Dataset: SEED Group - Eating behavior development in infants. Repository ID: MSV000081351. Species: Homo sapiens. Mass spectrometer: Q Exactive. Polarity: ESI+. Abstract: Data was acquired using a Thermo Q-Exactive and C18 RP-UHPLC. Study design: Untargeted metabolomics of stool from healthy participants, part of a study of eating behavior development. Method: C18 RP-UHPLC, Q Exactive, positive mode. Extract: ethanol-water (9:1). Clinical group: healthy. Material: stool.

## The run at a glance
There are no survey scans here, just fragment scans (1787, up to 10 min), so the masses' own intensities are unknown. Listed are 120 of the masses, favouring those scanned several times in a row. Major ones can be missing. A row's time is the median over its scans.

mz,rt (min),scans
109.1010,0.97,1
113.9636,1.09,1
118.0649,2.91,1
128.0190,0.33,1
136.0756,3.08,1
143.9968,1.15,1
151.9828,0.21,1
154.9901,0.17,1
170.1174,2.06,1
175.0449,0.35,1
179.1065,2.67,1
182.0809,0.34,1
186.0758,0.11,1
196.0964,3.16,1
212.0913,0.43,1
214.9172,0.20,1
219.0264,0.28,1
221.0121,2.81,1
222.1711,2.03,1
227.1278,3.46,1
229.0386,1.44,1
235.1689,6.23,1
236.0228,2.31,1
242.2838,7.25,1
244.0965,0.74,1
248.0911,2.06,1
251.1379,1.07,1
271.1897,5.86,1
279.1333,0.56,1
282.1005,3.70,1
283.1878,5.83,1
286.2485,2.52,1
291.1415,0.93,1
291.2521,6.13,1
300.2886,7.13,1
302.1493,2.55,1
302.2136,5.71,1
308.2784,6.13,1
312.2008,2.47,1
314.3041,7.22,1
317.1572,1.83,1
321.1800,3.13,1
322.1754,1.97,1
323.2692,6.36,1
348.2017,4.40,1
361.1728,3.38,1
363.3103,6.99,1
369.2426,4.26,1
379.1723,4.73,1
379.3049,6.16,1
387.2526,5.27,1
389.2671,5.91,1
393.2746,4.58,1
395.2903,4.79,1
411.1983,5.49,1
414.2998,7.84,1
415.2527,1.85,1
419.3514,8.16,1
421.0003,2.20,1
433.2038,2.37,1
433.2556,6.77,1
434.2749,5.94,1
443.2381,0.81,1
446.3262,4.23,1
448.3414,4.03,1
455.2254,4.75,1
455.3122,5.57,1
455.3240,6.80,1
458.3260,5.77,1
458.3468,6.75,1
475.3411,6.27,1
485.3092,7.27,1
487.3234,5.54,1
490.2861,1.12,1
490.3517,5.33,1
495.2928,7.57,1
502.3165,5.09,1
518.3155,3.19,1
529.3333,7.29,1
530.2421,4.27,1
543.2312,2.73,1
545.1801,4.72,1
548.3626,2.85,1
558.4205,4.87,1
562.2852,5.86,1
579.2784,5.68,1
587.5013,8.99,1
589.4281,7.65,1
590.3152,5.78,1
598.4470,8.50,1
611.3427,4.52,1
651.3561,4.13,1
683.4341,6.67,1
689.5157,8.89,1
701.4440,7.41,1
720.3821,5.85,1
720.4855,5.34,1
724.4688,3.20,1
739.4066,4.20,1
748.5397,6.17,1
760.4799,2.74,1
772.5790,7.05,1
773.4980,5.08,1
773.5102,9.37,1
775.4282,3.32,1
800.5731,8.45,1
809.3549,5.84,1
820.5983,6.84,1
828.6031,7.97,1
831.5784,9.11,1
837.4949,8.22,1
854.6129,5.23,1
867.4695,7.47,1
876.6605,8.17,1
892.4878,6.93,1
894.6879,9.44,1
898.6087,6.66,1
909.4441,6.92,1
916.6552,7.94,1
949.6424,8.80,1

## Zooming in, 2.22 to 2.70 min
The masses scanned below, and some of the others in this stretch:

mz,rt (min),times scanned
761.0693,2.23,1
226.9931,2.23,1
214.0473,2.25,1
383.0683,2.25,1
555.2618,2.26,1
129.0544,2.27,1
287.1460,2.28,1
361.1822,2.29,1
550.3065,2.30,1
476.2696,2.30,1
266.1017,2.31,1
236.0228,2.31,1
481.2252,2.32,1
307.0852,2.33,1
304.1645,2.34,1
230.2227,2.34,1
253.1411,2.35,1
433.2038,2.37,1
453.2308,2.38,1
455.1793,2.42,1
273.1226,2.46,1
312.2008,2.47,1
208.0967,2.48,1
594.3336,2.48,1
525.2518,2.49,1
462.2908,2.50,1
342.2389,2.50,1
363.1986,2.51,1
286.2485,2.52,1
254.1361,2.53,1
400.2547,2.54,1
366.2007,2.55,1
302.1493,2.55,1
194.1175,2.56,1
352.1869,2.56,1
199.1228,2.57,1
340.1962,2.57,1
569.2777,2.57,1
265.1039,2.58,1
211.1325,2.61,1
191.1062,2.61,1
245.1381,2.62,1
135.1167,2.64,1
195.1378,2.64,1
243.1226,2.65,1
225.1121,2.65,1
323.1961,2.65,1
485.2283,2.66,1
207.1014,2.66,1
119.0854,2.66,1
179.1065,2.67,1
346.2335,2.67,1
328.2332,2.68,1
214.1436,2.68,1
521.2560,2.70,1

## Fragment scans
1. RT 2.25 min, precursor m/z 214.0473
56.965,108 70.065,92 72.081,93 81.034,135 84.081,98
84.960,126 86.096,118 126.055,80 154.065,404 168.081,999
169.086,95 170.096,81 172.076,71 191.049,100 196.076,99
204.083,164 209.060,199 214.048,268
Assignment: Tentative composition C10H9NNaO3+. Another ion of the same compound would help confirm this. Much of the strong signal is not assigned to this ion.

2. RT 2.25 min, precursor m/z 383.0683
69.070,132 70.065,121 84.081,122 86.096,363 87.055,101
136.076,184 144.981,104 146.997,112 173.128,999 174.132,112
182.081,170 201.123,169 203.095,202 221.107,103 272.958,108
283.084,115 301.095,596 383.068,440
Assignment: Small ions: 87.055 C3H7N2O+, 86.096 C5H12N+, 84.081 C5H10N+, 70.065 C4H8N+, 69.070 C5H9+. Often a marker: 86.096 (leucine or isoleucine immonium); isomers are possible. Candidate ion formulas, none certain: C11H19N4O7S2+ 0.31.

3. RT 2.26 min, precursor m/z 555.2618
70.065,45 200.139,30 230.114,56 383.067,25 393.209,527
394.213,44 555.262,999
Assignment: Ion C22H44NaO14+, likely [M+Na]+ of C22H44O14; structure open.
Possible structures for C22H44O14 [M+Na]+ (probability):
OCCOCCOCCOCCOCCOCCOCCOCCOC1OC(CO)C(O)C(O)C1O (in silico) (0.18)
something else (0.82)
Assigned peaks:
m/z 555.262 C22H44NaO14+ (precursor)
m/z 393.209 C16H34NaO9+

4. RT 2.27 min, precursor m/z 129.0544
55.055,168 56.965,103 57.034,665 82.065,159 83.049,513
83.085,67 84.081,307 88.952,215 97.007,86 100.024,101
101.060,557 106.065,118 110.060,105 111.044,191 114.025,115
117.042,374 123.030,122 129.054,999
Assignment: Neutral losses: H2O to 111.044, CO to 101.060, CH2O2 to 83.049, C2H2O3 to 55.055. Small ions: 106.065 C7H8N+, 83.049 C5H7O+, 57.034 C3H5O+, 55.055 C4H7+.

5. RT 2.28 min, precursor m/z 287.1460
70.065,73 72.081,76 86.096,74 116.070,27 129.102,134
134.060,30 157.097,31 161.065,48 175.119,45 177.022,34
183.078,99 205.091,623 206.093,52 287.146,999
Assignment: Small ions: 86.096 C5H12N+, 72.081 C4H10N+, 70.065 C4H8N+.

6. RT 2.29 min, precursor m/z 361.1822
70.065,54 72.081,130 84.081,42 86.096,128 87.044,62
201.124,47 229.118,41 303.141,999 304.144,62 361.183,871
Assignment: Small ions: 87.044 C4H7O2+, 86.096 C5H12N+, 72.081 C4H10N+, 70.065 C4H8N+.

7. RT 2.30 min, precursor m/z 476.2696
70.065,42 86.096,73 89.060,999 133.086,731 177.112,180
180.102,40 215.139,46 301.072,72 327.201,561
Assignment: Ion C19H42NO12+, likely [M+NH4]+ of C19H38O12; structure open.
Possible structures for C19H38O12 [M+NH4]+ (probability):
OCCOCCOCCOCCOCCOCCOCCOC1OCC(O)C(O)C1O (in silico) (0.14)
OCCOCCOCCOCCOCCOCCOCCOC1OC(CO)C(O)C1O (in silico) (0.03)
something else (0.83)
Assigned peaks:
m/z 327.201 C14H31O8+
m/z 180.102 C10H14NO2+
m/z 177.112 C8H17O4+
m/z 89.060 C4H9O2+

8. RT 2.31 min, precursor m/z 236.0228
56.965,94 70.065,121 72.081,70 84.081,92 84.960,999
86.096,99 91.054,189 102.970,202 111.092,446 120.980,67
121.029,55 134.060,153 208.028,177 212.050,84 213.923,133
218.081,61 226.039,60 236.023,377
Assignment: Neutral losses: CO to 208.028. Small ions: 91.054 C7H7+, 84.081 C5H10N+, 70.065 C4H8N+. Often a marker: 91.054 (benzyl or tropylium); isomers are possible.

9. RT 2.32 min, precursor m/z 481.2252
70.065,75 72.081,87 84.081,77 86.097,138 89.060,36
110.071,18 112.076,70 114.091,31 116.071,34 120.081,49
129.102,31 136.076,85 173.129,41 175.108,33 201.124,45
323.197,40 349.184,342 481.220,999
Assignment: Comes out with scan 7, and together they fit one molecule, C19H38O12, as [M+NH4]+ there and [M+Na]+ here. Going by this scan only: Neutral losses: C5H8O4 to 349.184. Small ions: 136.076 C8H10NO+, 129.102 C6H13N2O+, 120.081 C8H10N+, 116.071 C5H10NO2+, 114.091 C6H12NO+, 110.071 C5H8N3+, 89.060 C4H9O2+, 86.097 C5H12N+, 84.081 C5H10N+, 72.081 C4H10N+, 70.065 C4H8N+. Often a marker: 136.076 (tyrosine immonium), 86.097 (leucine or isoleucine immonium), 84.081 (lysine or pipecolate immonium); isomers are possible.

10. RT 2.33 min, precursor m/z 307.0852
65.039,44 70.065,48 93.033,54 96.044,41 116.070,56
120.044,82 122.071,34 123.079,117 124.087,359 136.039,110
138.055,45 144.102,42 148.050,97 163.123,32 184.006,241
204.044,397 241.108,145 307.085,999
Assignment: Likely Cc1cc(C)nc(NS(=O)(=O)c2ccc(NC=O)cc2)n1 (C13H14N4O3S, [M+H]+). Likely class: Benzene and substituted derivatives.
Possible structures for C13H14N4O3S [M+H]+ (probability):
Cc1cc(C)nc(NS(=O)(=O)c2ccc(NC=O)cc2)n1 (0.72)
something else (0.28)
Assigned peaks:
m/z 307.085 C13H15N4O3S+ (precursor)
m/z 241.108 C13H13N4O+ (H2O2S lost)
m/z 204.044 C6H10N3O3S+
m/z 184.006 C7H6NO3S+
m/z 163.123 C10H15N2+
m/z 148.050 C7H6N3O+
m/z 138.055 C7H8NO2+
m/z 136.039 C7H6NO2+
m/z 124.087 C6H10N3+
m/z 123.079 C6H9N3+•
m/z 122.071 C6H8N3+
m/z 120.044 C7H6NO+
m/z 116.070 C5H10NO2+
m/z 96.044 C5H6NO+
m/z 93.033 C6H5O+
m/z 70.065 C4H8N+
m/z 65.039 C5H5+

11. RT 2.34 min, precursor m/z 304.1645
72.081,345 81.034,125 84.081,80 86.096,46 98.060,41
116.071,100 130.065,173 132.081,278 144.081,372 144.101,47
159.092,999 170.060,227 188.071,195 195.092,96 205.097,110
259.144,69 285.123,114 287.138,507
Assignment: [M+H]+ of C16H21N3O3; probably Val-trp, CC(C)C(N)C(=O)NC(Cc1c[nH]c2ccccc12)C(=O)O or a near isomer. Likely class: Carboxylic acids and derivatives.
Assigned peaks:
m/z 287.138 C16H19N2O3+ (NH3 lost)
m/z 259.144 C15H19N2O2+ (CH3NO lost)
m/z 205.097 C11H13N2O2+ (C5H9NO lost)
m/z 195.092 C13H11N2+
m/z 188.071 C11H10NO2+
m/z 170.060 C11H8NO+
m/z 159.092 C10H11N2+
m/z 144.081 C10H10N+
m/z 132.081 C9H10N+
m/z 130.065 C9H8N+
m/z 116.071 C5H10NO2+
m/z 98.060 C5H8NO+
m/z 86.096 C5H12N+
m/z 84.081 C5H10N+
m/z 81.034 C5H5O+
m/z 72.081 C4H10N+

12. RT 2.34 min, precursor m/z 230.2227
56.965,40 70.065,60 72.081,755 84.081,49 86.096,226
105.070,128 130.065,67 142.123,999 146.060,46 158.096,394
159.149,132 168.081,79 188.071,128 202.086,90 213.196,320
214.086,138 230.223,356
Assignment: Ion C12H28N3O+, likely [M+H]+ of C12H27N3O; structure open. Likely class: Carboximidic acids and derivatives.
Assigned peaks:
m/z 230.223 C12H28N3O+ (precursor)
m/z 213.196 C12H25N2O+ (NH3 lost)
m/z 159.149 C8H19N2O+ (C4H9N lost)
m/z 142.123 C8H16NO+ (C4H12N2 lost)
m/z 105.070 C8H9+
m/z 86.096 C5H12N+
m/z 84.081 C5H10N+
m/z 72.081 C4H10N+
m/z 70.065 C4H8N+

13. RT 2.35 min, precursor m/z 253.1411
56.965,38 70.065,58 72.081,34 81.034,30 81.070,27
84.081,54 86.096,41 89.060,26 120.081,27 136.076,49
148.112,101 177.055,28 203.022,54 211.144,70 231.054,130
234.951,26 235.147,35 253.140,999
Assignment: Small ions: 148.112 C10H14N+, 120.081 C8H10N+, 89.060 C4H9O2+, 86.096 C5H12N+, 84.081 C5H10N+, 81.070 C6H9+, 72.081 C4H10N+, 70.065 C4H8N+. Often a marker: 120.081 (phenylalanine immonium), 89.060 (polyethylene glycol unit), 86.096 (leucine or isoleucine immonium); isomers are possible.

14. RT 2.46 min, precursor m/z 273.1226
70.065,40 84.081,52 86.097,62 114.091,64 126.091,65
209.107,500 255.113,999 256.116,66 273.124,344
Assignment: Ion C15H17N2O3+, likely [M+H]+ of C15H16N2O3; structure open. Likely class: Carboxylic acids and derivatives.
Assigned peaks:
m/z 273.124 C15H17N2O3+ (precursor)
m/z 255.113 C15H15N2O2+ (H2O lost)
m/z 209.107 C14H13N2+ (CH2O2 + H2O lost)
m/z 126.091 C7H12NO+
m/z 114.091 C6H12NO+
m/z 86.097 C5H12N+
m/z 84.081 C5H10N+
m/z 70.065 C4H8N+

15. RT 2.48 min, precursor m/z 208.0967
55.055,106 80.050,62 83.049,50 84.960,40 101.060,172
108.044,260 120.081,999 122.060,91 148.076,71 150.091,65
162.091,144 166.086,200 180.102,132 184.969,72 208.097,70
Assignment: Ion formula C11H14NO3+; adduct and structure open. Likely class: Carboxylic acids and derivatives.
Assigned peaks:
m/z 208.097 C11H14NO3+ (precursor)
m/z 180.102 C10H14NO2+ (CO lost)
m/z 166.086 C9H12NO2+ (C2H2O lost)
m/z 162.091 C10H12NO+ (CH2O2 lost)
m/z 150.091 C9H12NO+ (C2H2O2 lost)
m/z 148.076 C9H10NO+ (C2H4O2 lost)
m/z 122.060 C7H8NO+ (C4H6O2 lost)
m/z 120.081 C8H10N+ (C3H4O3 lost)
m/z 108.044 C6H6NO+
m/z 101.060 C5H9O2+
m/z 83.049 C5H7O+
m/z 80.050 C5H6N+
m/z 55.055 C4H7+

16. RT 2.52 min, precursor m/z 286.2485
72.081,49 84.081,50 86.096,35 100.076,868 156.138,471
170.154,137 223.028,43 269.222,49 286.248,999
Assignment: Ion C15H32N3O2+, likely [M+H]+ of C15H31N3O2; structure open.
Possible structures for C15H31N3O2 [M+H]+ (probability):
CCCCCC(=O)NCCCCNCCCNC(C)=O (in silico) (0.13)
CC(=O)NCCCNCCCCNC(=O)C(C)C(C)C (in silico) (0.10)
something else (0.77)
Assigned peaks:
m/z 286.248 C15H32N3O2+ (precursor)
m/z 269.222 C15H29N2O2+ (NH3 lost)
m/z 170.154 C10H20NO+
m/z 156.138 C9H18NO+
m/z 100.076 C5H10NO+
m/z 86.096 C5H12N+
m/z 84.081 C5H10N+
m/z 72.081 C4H10N+

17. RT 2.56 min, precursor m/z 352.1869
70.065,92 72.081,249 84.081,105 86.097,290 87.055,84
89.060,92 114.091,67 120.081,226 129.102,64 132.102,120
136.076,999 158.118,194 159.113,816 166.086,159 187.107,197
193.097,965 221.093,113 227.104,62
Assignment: Ion C17H26N3O5+, likely [M+H]+ of C17H25N3O5; structure open.
Possible structures for C17H25N3O5 [M+H]+ (probability):
Gly-Tyr-Ile, CCC(C)C(NC(=O)C(Cc1ccc(O)cc1)NC(=O)CN)C(=O)O (0.11)
Gly-Tyr-Leu, CC(C)CC(NC(=O)C(Cc1ccc(O)cc1)NC(=O)CN)C(=O)O (0.10)
something else (0.79)
Assigned peaks:
m/z 221.093 C11H13N2O3+
m/z 193.097 C10H13N2O2+
m/z 187.107 C8H15N2O3+
m/z 166.086 C9H12NO2+
m/z 159.113 C7H15N2O2+
m/z 158.118 C8H16NO2+
m/z 136.076 C8H10NO+
m/z 132.102 C6H14NO2+
m/z 129.102 C6H13N2O+
m/z 120.081 C8H10N+
m/z 114.091 C6H12NO+
m/z 87.055 C3H7N2O+
m/z 86.097 C5H12N+
m/z 84.081 C5H10N+
m/z 72.081 C4H10N+
m/z 70.065 C4H8N+

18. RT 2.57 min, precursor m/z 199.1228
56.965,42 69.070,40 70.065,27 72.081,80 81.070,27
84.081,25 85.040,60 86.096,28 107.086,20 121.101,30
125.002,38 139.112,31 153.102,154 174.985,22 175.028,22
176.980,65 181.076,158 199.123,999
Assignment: Small ions: 121.101 C9H13+, 107.086 C8H11+, 70.065 C4H8N+, 69.070 C5H9+. Often a marker: 70.065 (proline immonium); isomers are possible.

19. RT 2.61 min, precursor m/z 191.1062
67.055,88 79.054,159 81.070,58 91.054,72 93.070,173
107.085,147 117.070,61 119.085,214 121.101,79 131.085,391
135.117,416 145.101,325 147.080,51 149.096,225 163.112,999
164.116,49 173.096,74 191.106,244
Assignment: Ion formula C12H15O2+; adduct and structure open.
Assigned peaks:
m/z 191.106 C12H15O2+ (precursor)
m/z 173.096 C12H13O+ (H2O lost)
m/z 163.112 C11H15O+ (CO lost)
m/z 149.096 C10H13O+ (C2H2O lost)
m/z 147.080 C10H11O+ (C2H4O lost)
m/z 145.101 C11H13+ (CH2O2 lost)
m/z 135.117 C10H15+ (C2O2 lost)
m/z 131.085 C10H11+ (C2H4O2 lost)
m/z 121.101 C9H13+ (C3H2O2 lost)
m/z 119.085 C9H11+ (C3H4O2 lost)
m/z 117.070 C9H9+ (C3H6O2 lost)
m/z 107.085 C8H11+ (C4H4O2 lost)
m/z 93.070 C7H9+ (C5H6O2 lost)
m/z 91.054 C7H7+
m/z 81.070 C6H9+
m/z 79.054 C6H7+
m/z 67.055 C5H7+

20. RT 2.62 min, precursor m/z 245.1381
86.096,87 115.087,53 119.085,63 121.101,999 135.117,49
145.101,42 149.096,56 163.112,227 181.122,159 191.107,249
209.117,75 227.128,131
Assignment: Ion C12H21O5+, likely [M+H]+ of C12H20O5; structure open.
Assigned peaks:
m/z 227.128 C12H19O4+ (H2O lost)
m/z 209.117 C12H17O3+ (2 H2O lost)
m/z 191.107 C12H15O2+ (3 H2O lost)
m/z 181.122 C11H17O2+ (CH2O2 + H2O lost)
m/z 163.112 C11H15O+
m/z 149.096 C10H13O+
m/z 145.101 C11H13+
m/z 135.117 C10H15+
m/z 121.101 C9H13+
m/z 119.085 C9H11+

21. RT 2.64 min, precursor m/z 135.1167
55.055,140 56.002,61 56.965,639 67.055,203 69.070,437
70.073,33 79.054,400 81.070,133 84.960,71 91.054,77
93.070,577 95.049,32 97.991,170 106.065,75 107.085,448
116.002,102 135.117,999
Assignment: Ion formula C10H15+; adduct and structure open.
Assigned peaks:
m/z 135.117 C10H15+ (precursor)
m/z 107.085 C8H11+ (C2H4 lost)
m/z 93.070 C7H9+ (C3H6 lost)
m/z 91.054 C7H7+ (C3H8 lost)
m/z 81.070 C6H9+ (C4H6 lost)
m/z 79.054 C6H7+ (C4H8 lost)
m/z 69.070 C5H9+ (C5H6 lost)
m/z 67.055 C5H7+ (C5H8 lost)
m/z 55.055 C4H7+ (C6H8 lost)

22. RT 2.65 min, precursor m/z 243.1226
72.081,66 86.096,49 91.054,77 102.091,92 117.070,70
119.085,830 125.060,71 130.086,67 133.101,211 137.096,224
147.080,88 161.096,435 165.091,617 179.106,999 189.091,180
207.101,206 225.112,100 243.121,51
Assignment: Ion C12H19O5+, likely [M+H]+ of C12H18O5; structure open.
Assigned peaks:
m/z 243.121 C12H19O5+ (precursor)
m/z 225.112 C12H17O4+ (H2O lost)
m/z 207.101 C12H15O3+ (2 H2O lost)
m/z 189.091 C12H13O2+ (3 H2O lost)
m/z 179.106 C11H15O2+ (CH2O2 + H2O lost)
m/z 165.091 C10H13O2+ (C2H6O3 lost)
m/z 161.096 C11H13O+
m/z 147.080 C10H11O+
m/z 137.096 C9H13O+
m/z 125.060 C7H9O2+
m/z 119.085 C9H11+
m/z 117.070 C9H9+
m/z 91.054 C7H7+

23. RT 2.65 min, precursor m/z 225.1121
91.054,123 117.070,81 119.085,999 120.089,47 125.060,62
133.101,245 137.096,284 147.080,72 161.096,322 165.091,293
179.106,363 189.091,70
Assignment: Elutes with scan 22, and together they fit one molecule, C12H18O5, as [M+H]+ there and [M+H-H2O]+ here. The ion is then C12H17O4+.
Assigned peaks:
m/z 189.091 C12H13O2+ (2 H2O lost)
m/z 179.106 C11H15O2+ (CH2O2 lost)
m/z 165.091 C10H13O2+ (C2H4O2 lost)
m/z 161.096 C11H13O+ (CH2O2 + H2O lost)
m/z 147.080 C10H11O+ (C2H6O3 lost)
m/z 137.096 C9H13O+ (C3H4O3 lost)
m/z 125.060 C7H9O2+
m/z 119.085 C9H11+
m/z 117.070 C9H9+
m/z 91.054 C7H7+

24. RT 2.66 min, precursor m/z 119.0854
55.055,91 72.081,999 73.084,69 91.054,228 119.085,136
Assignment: Ion formula C9H11+; adduct and structure open. Possibly formed in the source. Much of the strong signal is not assigned to this ion.

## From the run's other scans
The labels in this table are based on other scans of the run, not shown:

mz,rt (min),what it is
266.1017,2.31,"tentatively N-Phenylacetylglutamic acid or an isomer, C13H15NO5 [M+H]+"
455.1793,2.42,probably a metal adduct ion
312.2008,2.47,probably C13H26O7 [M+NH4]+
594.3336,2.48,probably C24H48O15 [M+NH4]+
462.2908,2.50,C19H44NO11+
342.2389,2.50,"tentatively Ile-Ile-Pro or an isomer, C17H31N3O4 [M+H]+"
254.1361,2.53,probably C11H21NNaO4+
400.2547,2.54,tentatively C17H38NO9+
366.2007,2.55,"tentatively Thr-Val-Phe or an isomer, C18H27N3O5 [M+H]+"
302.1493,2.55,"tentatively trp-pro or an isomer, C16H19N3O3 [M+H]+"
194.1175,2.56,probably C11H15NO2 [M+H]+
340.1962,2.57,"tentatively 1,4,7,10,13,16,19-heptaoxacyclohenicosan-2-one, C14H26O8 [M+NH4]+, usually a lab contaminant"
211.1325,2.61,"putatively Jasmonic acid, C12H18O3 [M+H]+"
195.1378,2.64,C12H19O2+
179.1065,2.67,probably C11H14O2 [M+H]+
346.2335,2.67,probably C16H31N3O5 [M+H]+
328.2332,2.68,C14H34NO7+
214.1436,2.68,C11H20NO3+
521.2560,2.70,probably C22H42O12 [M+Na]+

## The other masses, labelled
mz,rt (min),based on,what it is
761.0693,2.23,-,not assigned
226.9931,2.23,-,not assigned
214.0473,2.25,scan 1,tentatively C10H9NNaO3+ (the spectrum may be mixed)
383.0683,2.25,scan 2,not assigned
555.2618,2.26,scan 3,probably C22H44O14 [M+Na]+
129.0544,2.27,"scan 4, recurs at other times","not assigned (perhaps background, or a peak's tail)"
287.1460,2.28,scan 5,not assigned
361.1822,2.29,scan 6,not assigned
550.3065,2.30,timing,probably [M+NH4]+ of the molecule that gives 555.2618 (C22H44O14)
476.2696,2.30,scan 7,probably C19H38O12 [M+NH4]+
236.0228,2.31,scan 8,not assigned
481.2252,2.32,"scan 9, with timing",probably [M+Na]+ of the molecule that gives 476.2696 (C19H38O12)
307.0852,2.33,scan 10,"likely Cc1cc(C)nc(NS(=O)(=O)c2ccc(NC=O)cc2)n1, C13H14N4O3S [M+H]+"
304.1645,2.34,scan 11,"likely Val-trp or an isomer, C16H21N3O3 [M+H]+"
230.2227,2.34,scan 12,probably C12H27N3O [M+H]+
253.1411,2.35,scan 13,not assigned
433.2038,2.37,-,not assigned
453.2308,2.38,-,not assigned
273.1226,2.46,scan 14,probably C15H16N2O3 [M+H]+
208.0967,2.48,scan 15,C11H14NO3+
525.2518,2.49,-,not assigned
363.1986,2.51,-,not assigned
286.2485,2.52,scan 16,probably C15H31N3O2 [M+H]+
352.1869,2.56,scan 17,probably C17H25N3O5 [M+H]+
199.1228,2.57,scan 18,not assigned
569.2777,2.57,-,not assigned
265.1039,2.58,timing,probably [M+Na]+ of the molecule that gives 243.1226 (C12H18O5)
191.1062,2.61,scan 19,C12H15O2+
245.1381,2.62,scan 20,probably C12H20O5 [M+H]+
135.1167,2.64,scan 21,C10H15+
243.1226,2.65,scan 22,probably C12H18O5 [M+H]+
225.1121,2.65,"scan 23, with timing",probably [M+H-H2O]+ of the molecule that gives 243.1226 (C12H18O5)
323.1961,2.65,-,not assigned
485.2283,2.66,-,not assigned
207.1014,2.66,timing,probably [M+H-2H2O]+ of the molecule that gives 243.1226 (C12H18O5)
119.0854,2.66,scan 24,probably C9H11+ (the spectrum may be mixed)

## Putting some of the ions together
- At 2.26 min, 2 masses probably come from one molecule, C22H44O14: 555.2618 [M+Na]+ and 550.3065 [M+NH4]+.
- At 2.30 min, 2 masses probably come from one molecule, C19H38O12: 476.2696 [M+NH4]+ and 481.2252 [M+Na]+.
- At 2.65 min, 4 masses probably come from one molecule, C12H18O5: 243.1226 [M+H]+, 265.1039 [M+Na]+, 225.1121 [M+H-H2O]+ and 207.1014 [M+H-2H2O]+.